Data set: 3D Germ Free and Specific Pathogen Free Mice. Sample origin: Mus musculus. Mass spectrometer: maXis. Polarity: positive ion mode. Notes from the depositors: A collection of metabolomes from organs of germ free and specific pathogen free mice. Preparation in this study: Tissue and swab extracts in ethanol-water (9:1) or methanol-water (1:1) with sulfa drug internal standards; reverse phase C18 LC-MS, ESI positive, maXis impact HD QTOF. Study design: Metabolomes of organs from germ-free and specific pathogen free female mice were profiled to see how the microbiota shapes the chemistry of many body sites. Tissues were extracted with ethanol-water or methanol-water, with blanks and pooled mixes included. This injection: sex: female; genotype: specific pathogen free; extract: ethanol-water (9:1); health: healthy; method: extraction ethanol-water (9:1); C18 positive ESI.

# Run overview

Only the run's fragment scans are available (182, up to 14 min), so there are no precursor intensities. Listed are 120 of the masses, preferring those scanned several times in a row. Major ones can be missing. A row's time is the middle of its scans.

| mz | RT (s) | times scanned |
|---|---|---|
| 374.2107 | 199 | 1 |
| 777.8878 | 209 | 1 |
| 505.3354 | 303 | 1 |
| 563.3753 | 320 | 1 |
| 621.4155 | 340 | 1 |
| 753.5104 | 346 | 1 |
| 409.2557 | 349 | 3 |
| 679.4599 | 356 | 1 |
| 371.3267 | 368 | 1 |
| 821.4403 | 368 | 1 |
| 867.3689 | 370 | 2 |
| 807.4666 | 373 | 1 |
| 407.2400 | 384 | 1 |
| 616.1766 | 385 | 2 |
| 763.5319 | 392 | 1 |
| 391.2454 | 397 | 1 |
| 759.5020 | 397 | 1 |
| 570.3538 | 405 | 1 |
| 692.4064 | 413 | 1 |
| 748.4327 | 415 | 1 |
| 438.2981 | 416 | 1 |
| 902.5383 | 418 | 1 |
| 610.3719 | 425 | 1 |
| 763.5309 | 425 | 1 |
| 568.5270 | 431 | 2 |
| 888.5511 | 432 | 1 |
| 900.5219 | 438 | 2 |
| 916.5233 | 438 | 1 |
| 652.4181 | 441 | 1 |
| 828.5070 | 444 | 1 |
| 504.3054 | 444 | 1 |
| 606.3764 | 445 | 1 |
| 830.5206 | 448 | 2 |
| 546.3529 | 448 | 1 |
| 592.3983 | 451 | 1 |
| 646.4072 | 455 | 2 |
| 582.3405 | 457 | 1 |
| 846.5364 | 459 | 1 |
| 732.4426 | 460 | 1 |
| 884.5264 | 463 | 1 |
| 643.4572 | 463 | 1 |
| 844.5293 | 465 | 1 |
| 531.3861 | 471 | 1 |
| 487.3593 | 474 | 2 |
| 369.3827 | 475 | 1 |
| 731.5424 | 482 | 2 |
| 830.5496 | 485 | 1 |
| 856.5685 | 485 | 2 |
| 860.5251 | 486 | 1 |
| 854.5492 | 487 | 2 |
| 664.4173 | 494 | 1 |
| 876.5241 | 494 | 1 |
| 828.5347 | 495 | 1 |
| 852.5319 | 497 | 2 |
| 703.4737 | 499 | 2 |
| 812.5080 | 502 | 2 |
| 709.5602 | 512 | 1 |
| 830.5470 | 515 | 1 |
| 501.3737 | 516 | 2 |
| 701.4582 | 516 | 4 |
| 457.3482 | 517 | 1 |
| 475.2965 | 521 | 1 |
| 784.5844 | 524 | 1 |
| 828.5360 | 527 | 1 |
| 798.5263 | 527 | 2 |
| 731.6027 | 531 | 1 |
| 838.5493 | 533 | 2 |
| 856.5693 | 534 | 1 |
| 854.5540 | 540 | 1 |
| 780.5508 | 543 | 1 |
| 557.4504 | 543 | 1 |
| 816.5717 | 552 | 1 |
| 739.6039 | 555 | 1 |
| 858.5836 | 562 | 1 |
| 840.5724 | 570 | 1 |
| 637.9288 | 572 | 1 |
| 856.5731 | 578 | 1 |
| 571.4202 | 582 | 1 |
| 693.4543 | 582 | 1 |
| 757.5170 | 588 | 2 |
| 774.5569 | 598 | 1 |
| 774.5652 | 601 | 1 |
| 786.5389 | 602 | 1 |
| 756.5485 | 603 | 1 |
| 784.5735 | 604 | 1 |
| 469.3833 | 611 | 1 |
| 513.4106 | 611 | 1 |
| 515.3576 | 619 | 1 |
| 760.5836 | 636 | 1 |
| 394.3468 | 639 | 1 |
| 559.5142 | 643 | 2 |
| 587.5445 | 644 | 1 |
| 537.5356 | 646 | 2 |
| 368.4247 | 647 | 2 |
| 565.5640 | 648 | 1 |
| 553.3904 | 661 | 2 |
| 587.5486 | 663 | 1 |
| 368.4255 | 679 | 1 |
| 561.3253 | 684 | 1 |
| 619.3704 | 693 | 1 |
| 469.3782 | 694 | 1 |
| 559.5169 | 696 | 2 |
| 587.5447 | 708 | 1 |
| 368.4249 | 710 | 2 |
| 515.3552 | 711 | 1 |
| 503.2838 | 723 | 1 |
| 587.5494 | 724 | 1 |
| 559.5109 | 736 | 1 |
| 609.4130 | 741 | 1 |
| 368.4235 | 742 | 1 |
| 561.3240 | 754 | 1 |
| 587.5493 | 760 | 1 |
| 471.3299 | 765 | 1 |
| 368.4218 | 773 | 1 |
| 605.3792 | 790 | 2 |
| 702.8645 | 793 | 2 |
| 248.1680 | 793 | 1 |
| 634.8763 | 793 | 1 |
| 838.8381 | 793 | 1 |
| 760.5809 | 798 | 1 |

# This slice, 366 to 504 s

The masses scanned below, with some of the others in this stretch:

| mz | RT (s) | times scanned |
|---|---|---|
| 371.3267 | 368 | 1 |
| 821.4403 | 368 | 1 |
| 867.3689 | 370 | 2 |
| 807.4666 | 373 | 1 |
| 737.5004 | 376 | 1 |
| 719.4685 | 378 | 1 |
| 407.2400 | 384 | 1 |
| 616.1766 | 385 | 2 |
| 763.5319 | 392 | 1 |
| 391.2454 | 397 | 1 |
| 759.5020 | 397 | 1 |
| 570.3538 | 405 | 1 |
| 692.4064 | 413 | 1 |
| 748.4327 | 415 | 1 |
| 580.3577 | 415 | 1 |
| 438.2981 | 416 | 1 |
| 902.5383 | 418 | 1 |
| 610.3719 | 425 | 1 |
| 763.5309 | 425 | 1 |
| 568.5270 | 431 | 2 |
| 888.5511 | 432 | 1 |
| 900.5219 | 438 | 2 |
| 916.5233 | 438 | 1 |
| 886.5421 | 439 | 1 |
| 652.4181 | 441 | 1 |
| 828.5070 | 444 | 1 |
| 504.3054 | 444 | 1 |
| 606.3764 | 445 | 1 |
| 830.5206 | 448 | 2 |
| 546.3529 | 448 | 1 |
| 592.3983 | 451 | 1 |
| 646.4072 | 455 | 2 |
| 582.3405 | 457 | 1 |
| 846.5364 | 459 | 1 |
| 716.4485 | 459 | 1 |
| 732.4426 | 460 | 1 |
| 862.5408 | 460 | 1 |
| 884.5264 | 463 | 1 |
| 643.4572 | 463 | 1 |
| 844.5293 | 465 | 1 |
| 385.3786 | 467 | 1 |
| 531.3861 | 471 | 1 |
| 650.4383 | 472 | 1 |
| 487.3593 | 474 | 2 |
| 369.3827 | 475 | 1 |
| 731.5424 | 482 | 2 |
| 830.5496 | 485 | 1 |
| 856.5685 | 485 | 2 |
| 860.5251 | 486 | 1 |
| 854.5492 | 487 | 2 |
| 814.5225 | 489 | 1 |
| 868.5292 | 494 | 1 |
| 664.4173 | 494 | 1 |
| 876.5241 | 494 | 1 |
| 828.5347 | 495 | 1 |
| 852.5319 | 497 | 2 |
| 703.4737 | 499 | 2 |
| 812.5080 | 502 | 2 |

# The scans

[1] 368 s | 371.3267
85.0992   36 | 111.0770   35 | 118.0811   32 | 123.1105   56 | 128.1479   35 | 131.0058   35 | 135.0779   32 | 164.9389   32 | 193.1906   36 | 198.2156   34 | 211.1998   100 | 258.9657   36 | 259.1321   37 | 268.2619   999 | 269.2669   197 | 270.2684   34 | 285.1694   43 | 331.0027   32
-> The ion is C21H43N2O3+. A better scan would help confirm this. Confidence 0.97.
Annotated peaks:
  268.2619 = C17H34NO+

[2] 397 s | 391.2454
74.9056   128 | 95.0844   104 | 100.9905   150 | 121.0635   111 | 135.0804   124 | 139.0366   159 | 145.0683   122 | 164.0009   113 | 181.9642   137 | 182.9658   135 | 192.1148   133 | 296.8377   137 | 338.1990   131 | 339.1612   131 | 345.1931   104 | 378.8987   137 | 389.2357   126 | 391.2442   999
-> Ion formula probably C21H36NaO5+. A better scan would help confirm this. Some main peaks are unassigned, so the spectrum may be mixed.

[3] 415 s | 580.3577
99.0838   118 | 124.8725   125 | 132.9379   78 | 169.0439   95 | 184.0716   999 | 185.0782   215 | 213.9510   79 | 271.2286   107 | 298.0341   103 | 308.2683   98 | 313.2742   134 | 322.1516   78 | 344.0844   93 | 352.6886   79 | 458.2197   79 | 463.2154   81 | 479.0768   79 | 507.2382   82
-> Ion formula probably C28H55NO9P+. A better scan would help confirm this.

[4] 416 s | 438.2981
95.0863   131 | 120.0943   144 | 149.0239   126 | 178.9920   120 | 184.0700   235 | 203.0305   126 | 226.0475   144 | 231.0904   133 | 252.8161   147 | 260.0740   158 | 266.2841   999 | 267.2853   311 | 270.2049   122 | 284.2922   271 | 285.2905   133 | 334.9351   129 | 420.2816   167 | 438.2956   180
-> Ion formula probably C21H45NO6P+.

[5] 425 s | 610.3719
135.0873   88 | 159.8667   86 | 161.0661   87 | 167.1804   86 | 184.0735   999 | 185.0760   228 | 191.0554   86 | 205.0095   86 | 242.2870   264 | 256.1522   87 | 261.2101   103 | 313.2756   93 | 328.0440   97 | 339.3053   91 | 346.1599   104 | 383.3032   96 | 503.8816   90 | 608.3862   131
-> Ion formula probably C29H57NO10P+. Confidence 0.57.
Annotated peaks:
  167.1804 = C12H23+
  191.0554 = C7H11O6+
  205.0095 = C3H10O8P+
  261.2101 = C17H27NO+•

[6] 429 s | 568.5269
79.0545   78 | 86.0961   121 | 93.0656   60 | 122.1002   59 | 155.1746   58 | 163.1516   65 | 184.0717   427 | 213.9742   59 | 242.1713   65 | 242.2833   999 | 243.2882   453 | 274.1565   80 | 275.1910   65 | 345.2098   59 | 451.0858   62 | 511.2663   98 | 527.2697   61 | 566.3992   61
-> Small ions: 86.0961 C5H12N+, 79.0545 C6H7+. No formula scored well. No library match.

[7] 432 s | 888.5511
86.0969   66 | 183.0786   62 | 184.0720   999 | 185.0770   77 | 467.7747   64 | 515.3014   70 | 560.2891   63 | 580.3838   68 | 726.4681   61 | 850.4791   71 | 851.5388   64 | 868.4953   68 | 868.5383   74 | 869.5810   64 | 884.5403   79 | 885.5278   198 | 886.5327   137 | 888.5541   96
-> Small ions: 86.0969 C5H12N+. No formula scored well. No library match.

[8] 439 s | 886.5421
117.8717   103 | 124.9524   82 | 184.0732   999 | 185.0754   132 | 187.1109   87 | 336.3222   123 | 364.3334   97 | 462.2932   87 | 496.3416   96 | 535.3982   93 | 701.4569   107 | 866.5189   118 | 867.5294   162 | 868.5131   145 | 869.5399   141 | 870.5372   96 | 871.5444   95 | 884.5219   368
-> Ion formula probably C46H81NO13P+. Confidence 0.59.
Annotated peaks:
  187.1109 = C13H15O+
  535.3982 = C32H55O6+
  701.4569 = C34H70O12P+
  867.5294 = C46H78NO12P+•
  868.5131 = C46H77O13P+•
  869.5399 = C46H80NO12P+•
Possible structures for C46H80NO13P [M+H]+ (probability):
  4% CCCCCC(O)C=CC1C(O)CC(O)C1CC(=O)CCCCC(=O)OCC(COP(=O)([O-])OCC[N+](C)(C)C)OC(=O)CCCCCCCCc1oc(CCC)c(C)c1C
  4% CCCCCC(O)C=CC1OC(O)CC(O)C1CC=CCCCC(=O)OC(COC(=O)CCCCCCCCc1oc(CCC)c(C)c1C)COP(=O)([O-])OCC[N+](C)(C)C
  3% CCCCCC(O)C=CC1C(O)CC(O)C1CC(=O)CCCCC(=O)OC(COC(=O)CCCCCCCCc1oc(CCC)c(C)c1C)COP(=O)([O-])OCC[N+](C)(C)C
  89% not listed

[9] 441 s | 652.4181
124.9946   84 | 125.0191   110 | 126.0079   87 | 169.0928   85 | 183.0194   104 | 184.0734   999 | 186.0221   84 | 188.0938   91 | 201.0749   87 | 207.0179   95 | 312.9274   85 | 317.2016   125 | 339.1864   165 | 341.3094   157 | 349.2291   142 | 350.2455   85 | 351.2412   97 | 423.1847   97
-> Probably PS 26:0, C32H62NO10P, as [M+H]+. Confidence 0.74.
Annotated peaks:
  183.0194 = C8H8O3P+
  201.0749 = C9H13O5+
  341.3094 = C24H39N+•
  350.2455 = C17H37NO4P+

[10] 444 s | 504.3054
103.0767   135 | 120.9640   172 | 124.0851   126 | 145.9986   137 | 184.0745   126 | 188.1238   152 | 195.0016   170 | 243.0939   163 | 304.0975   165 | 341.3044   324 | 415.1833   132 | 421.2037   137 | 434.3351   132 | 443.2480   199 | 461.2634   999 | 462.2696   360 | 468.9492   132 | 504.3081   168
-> Probably LPE 18:0, C23H48NO7P, as [M+Na]+.

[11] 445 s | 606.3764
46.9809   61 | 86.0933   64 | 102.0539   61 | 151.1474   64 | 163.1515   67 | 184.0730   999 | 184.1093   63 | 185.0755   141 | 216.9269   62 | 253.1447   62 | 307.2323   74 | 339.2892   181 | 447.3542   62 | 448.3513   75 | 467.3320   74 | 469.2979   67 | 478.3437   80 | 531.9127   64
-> Ion formula probably C30H57NO9P+. Confidence 0.83.
Annotated peaks:
  102.0539 = C4H8NO2+
  151.1474 = C11H19+
  184.1093 = C6H19NO3P+
  253.1447 = C14H21O4+
  339.2892 = C21H39O3+
  478.3437 = C28H49NO3P+

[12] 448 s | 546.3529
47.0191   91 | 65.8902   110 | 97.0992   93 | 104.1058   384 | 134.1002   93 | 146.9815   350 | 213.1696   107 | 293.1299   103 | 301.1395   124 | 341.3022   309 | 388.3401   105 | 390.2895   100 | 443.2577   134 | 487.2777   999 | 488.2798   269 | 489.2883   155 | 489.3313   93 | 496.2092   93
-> A weak lead: LPC 18:0, C26H54NO7P, [M+Na]+. Confidence 0.65.
Annotated peaks:
  146.9815 = C2H5NaO4P+
  301.1395 = C11H26O7P+
  388.3401 = C22H46NO4+
  487.2777 = C23H45NaO7P+

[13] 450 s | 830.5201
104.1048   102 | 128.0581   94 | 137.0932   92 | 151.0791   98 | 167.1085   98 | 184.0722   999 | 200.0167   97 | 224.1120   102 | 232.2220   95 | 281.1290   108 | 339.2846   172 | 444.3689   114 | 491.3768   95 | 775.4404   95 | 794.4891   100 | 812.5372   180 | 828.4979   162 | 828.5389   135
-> No formula scored well. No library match.

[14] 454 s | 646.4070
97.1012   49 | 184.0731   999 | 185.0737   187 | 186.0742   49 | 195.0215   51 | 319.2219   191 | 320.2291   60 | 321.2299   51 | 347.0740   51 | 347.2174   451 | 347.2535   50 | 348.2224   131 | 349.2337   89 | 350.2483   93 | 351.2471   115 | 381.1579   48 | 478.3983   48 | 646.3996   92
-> Ion formula probably C33H61NO9P+. A better scan would help confirm this.

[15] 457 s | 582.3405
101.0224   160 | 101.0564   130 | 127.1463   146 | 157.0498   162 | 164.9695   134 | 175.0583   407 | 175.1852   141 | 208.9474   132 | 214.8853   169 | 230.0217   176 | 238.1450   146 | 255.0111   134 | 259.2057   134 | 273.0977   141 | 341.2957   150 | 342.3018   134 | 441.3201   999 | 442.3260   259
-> Neutral losses: C2H8NO4P to 441.3201. No formula scored well. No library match.

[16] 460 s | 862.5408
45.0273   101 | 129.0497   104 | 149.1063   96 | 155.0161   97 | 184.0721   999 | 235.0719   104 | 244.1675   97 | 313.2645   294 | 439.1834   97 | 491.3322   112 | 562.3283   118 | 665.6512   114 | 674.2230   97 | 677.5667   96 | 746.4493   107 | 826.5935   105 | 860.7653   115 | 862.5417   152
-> Ion formula probably C44H81NO13P+. A better scan would help confirm this. Confidence 0.75.
Annotated peaks:
  235.0719 = C9H16O5P+
  562.3283 = C28H51O9P+•
  677.5667 = C42H78O4P+
  746.4493 = C42H67O9P+•
  862.5417 = precursor

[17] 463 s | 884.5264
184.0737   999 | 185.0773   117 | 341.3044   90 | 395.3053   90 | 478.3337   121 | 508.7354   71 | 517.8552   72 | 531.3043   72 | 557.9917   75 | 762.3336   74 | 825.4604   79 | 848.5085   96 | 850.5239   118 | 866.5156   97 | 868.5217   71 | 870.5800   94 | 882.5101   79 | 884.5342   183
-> Ion formula probably C46H79NO13P+. Confidence 0.54.
Annotated peaks:
  341.3044 = C21H41O3+
  478.3337 = C31H44NO3+
  848.5085 = C46H75NO11P+
  866.5156 = C46H77NO12P+
  884.5342 = precursor

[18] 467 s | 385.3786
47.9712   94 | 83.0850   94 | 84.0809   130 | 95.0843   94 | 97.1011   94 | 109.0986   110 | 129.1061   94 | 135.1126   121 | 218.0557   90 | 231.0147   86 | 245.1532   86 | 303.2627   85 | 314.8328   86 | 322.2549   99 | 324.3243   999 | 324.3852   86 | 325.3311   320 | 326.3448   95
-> Ion C23H49N2O2+, likely [M+H]+ of C23H48N2O2; structure open. Confidence 0.71.
Annotated peaks:
  83.0850 = C6H11+
  84.0809 = C5H10N+
  97.1011 = C7H13+
  135.1126 = C5H15N2O2+
  324.3243 = C21H42NO+
Possible structures for C23H48N2O2 [M+H]+ (probability):
  28% N,N-dimethyl-3-(octadecanoylamino)propan-1-amine oxide, CCCCCCCCCCCCCCCCCC(=O)NCCC[N+](C)(C)[O-]
  4% N-[3-(1-hydroxyethylamino)propyl]octadecanamide, CCCCCCCCCCCCCCCCCC(=O)NCCCNC(C)O
  4% CC(C)CCCCCCCCCCCCCCC(=O)NCCC[N+](C)(C)[O-]
  3% N-[3-(2-hydroxyethylamino)propyl]octadecanamide, CCCCCCCCCCCCCCCCCC(=O)NCCCNCCO
  61% not listed

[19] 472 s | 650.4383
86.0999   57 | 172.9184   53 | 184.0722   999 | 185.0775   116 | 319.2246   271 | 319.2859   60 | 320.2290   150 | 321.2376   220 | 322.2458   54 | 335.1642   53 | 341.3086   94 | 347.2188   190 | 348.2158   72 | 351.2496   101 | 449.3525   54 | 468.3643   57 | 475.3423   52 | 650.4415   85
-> Ion formula probably C33H65NO9P+. A better scan would help confirm this.

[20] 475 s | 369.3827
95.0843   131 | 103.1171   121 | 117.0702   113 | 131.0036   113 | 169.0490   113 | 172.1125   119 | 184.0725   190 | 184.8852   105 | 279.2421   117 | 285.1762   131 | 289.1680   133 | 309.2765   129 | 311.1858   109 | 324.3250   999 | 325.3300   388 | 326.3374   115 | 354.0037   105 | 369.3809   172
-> Ion C23H49N2O+, likely [M+H]+ of C23H48N2O; structure open.

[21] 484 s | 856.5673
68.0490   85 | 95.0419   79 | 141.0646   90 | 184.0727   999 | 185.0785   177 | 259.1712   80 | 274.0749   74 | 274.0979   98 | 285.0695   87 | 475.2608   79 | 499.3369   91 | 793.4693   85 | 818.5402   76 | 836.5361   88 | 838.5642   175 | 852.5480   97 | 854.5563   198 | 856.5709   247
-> Ion formula probably C46H83NO11P+. Confidence 0.89.
Annotated peaks:
  68.0490 = C4H6N+
  499.3369 = C24H52O8P+
  838.5642 = C46H81NO10P+
  856.5709 = precursor

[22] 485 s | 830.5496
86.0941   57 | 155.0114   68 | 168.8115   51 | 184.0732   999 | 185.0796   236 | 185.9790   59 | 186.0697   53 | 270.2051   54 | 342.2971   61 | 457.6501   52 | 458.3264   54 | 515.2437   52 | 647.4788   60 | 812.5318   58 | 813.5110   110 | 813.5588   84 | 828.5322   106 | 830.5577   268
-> Ion formula probably C44H81NO11P+. Confidence 0.57.
Annotated peaks:
  185.9790 = C2H5NO7P+
  270.2051 = C15H28NO3+
  515.2437 = C25H40O9P+
  647.4788 = C39H68O5P+
  830.5577 = precursor

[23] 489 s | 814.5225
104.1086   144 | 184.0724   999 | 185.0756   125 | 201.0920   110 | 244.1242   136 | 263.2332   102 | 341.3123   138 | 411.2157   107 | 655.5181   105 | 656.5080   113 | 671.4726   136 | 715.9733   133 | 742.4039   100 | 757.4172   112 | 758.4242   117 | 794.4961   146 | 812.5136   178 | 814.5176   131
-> Ion formula probably C43H77NO11P+. Confidence 0.77.
Annotated peaks:
  201.0920 = C13H13O2+
  656.5080 = C37H70NO8+
  814.5176 = precursor

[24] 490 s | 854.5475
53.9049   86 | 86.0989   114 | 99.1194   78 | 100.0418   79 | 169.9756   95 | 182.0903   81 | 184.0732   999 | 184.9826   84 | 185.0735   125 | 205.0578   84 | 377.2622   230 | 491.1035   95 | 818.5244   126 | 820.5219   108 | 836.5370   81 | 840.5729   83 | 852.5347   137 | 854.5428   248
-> Ion formula probably C46H81NO11P+. A better scan would help confirm this. Confidence 0.83.
Annotated peaks:
  820.5219 = C46H77O10P+•

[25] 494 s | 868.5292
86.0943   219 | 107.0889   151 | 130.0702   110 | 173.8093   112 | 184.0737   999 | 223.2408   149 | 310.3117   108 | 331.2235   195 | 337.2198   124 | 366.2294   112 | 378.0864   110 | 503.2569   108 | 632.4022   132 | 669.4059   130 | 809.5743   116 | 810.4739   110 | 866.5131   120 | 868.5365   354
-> Ion formula probably C46H79NO12P+. A better scan would help confirm this. Confidence 0.76.
Annotated peaks:
  223.2408 = C16H31+
  310.3117 = C20H40NO+
  366.2294 = C20H32NO5+
  503.2569 = C28H40O6P+
  868.5365 = precursor
Possible structures for C46H78NO12P [M+H]+ (probability):
  10% CCC=CCC=CCC=CCC=CCCCCC(=O)OC(COC(=O)CCCC=CCC1C(O)CC(O)OC1C=CC(O)CCCCC)COP(=O)([O-])OCC[N+](C)(C)C
  9% CCC=CCC=CCC=CCC=CCCCCC(=O)OCC(COP(=O)([O-])OCC[N+](C)(C)C)OC(=O)CCCC=CCC1C(O)CC(O)OC1C=CC(O)CCCCC
  4% CCCCCC(O)C=CC=CC=CC=CC(O)C(O)CCCC(=O)OC(COC(=O)CCCCCCCCc1oc(CCC)c(C)c1C)COP(=O)([O-])OCC[N+](C)(C)C
  77% not listed

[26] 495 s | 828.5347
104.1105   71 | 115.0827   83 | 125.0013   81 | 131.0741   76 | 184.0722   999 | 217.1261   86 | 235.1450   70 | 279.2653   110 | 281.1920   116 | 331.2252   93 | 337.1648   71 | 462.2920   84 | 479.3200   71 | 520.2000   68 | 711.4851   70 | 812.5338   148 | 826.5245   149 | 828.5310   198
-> Ion formula probably C44H79NO11P+. Confidence 0.57.
Annotated peaks:
  235.1450 = C11H24O3P+
  331.2252 = C21H31O3+
  337.1648 = C18H25O6+

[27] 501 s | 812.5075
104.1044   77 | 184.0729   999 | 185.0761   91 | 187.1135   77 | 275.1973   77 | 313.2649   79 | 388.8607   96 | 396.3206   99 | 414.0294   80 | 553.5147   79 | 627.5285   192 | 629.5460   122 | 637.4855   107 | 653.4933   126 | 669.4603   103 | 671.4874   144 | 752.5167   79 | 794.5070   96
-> Ion formula probably C41H76NNaO11P+. This ion alone may not settle the call. Confidence 0.69.
Annotated peaks:
  275.1973 = C16H28NaO2+
  627.5285 = C39H72NaO4+
  629.5460 = C39H74NaO4+

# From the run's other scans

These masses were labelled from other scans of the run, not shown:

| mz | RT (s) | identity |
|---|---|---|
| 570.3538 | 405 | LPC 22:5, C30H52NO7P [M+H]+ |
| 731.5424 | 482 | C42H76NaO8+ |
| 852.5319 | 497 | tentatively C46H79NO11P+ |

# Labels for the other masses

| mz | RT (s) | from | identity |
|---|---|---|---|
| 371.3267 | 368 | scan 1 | probably C21H43N2O3+ |
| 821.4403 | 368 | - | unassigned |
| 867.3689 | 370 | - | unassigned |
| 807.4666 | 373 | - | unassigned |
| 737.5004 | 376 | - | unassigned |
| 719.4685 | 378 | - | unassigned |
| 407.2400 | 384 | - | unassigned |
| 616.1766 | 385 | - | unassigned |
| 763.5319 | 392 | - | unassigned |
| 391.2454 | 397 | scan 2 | tentatively C21H36NaO5+ (the spectrum may be mixed) |
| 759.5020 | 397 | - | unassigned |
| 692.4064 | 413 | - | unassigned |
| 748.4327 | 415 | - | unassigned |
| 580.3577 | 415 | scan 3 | tentatively C28H55NO9P+ |
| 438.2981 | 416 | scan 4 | tentatively C21H45NO6P+ |
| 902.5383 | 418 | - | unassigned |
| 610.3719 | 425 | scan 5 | tentatively C29H57NO10P+ |
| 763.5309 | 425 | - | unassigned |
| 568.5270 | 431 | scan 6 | unassigned |
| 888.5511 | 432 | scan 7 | unassigned |
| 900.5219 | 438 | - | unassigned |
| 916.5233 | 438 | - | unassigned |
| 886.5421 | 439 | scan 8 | tentatively C46H81NO13P+ |
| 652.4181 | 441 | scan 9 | likely PS 26:0, C32H62NO10P [M+H]+ |
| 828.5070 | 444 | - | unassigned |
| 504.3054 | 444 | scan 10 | likely LPE 18:0, C23H48NO7P [M+Na]+ |
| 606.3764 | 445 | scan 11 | tentatively C30H57NO9P+ |
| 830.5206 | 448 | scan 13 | unassigned |
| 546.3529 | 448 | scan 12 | tentatively LPC 18:0, C26H54NO7P [M+Na]+ |
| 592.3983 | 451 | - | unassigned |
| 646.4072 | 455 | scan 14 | tentatively C33H61NO9P+ |
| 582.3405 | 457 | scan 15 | unassigned |
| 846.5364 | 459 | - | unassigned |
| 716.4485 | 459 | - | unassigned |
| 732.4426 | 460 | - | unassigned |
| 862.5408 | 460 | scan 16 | tentatively C44H81NO13P+ |
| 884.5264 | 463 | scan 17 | tentatively C46H79NO13P+ |
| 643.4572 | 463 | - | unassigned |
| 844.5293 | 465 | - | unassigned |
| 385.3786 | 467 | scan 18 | probably C23H48N2O2 [M+H]+ |
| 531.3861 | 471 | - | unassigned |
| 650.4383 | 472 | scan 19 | tentatively C33H65NO9P+ |
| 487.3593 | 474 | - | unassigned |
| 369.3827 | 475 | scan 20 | probably C23H48N2O [M+H]+ |
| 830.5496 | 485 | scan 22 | tentatively C44H81NO11P+ |
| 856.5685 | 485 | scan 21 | tentatively C46H83NO11P+ |
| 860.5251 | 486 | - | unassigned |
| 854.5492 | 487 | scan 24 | tentatively C46H81NO11P+ |
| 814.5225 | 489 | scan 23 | tentatively C43H77NO11P+ |
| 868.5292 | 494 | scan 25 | tentatively C46H79NO12P+ |
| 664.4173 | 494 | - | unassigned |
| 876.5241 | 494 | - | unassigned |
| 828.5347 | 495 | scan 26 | tentatively C44H79NO11P+ |
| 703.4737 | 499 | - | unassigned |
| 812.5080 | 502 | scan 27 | tentatively C41H76NNaO11P+ |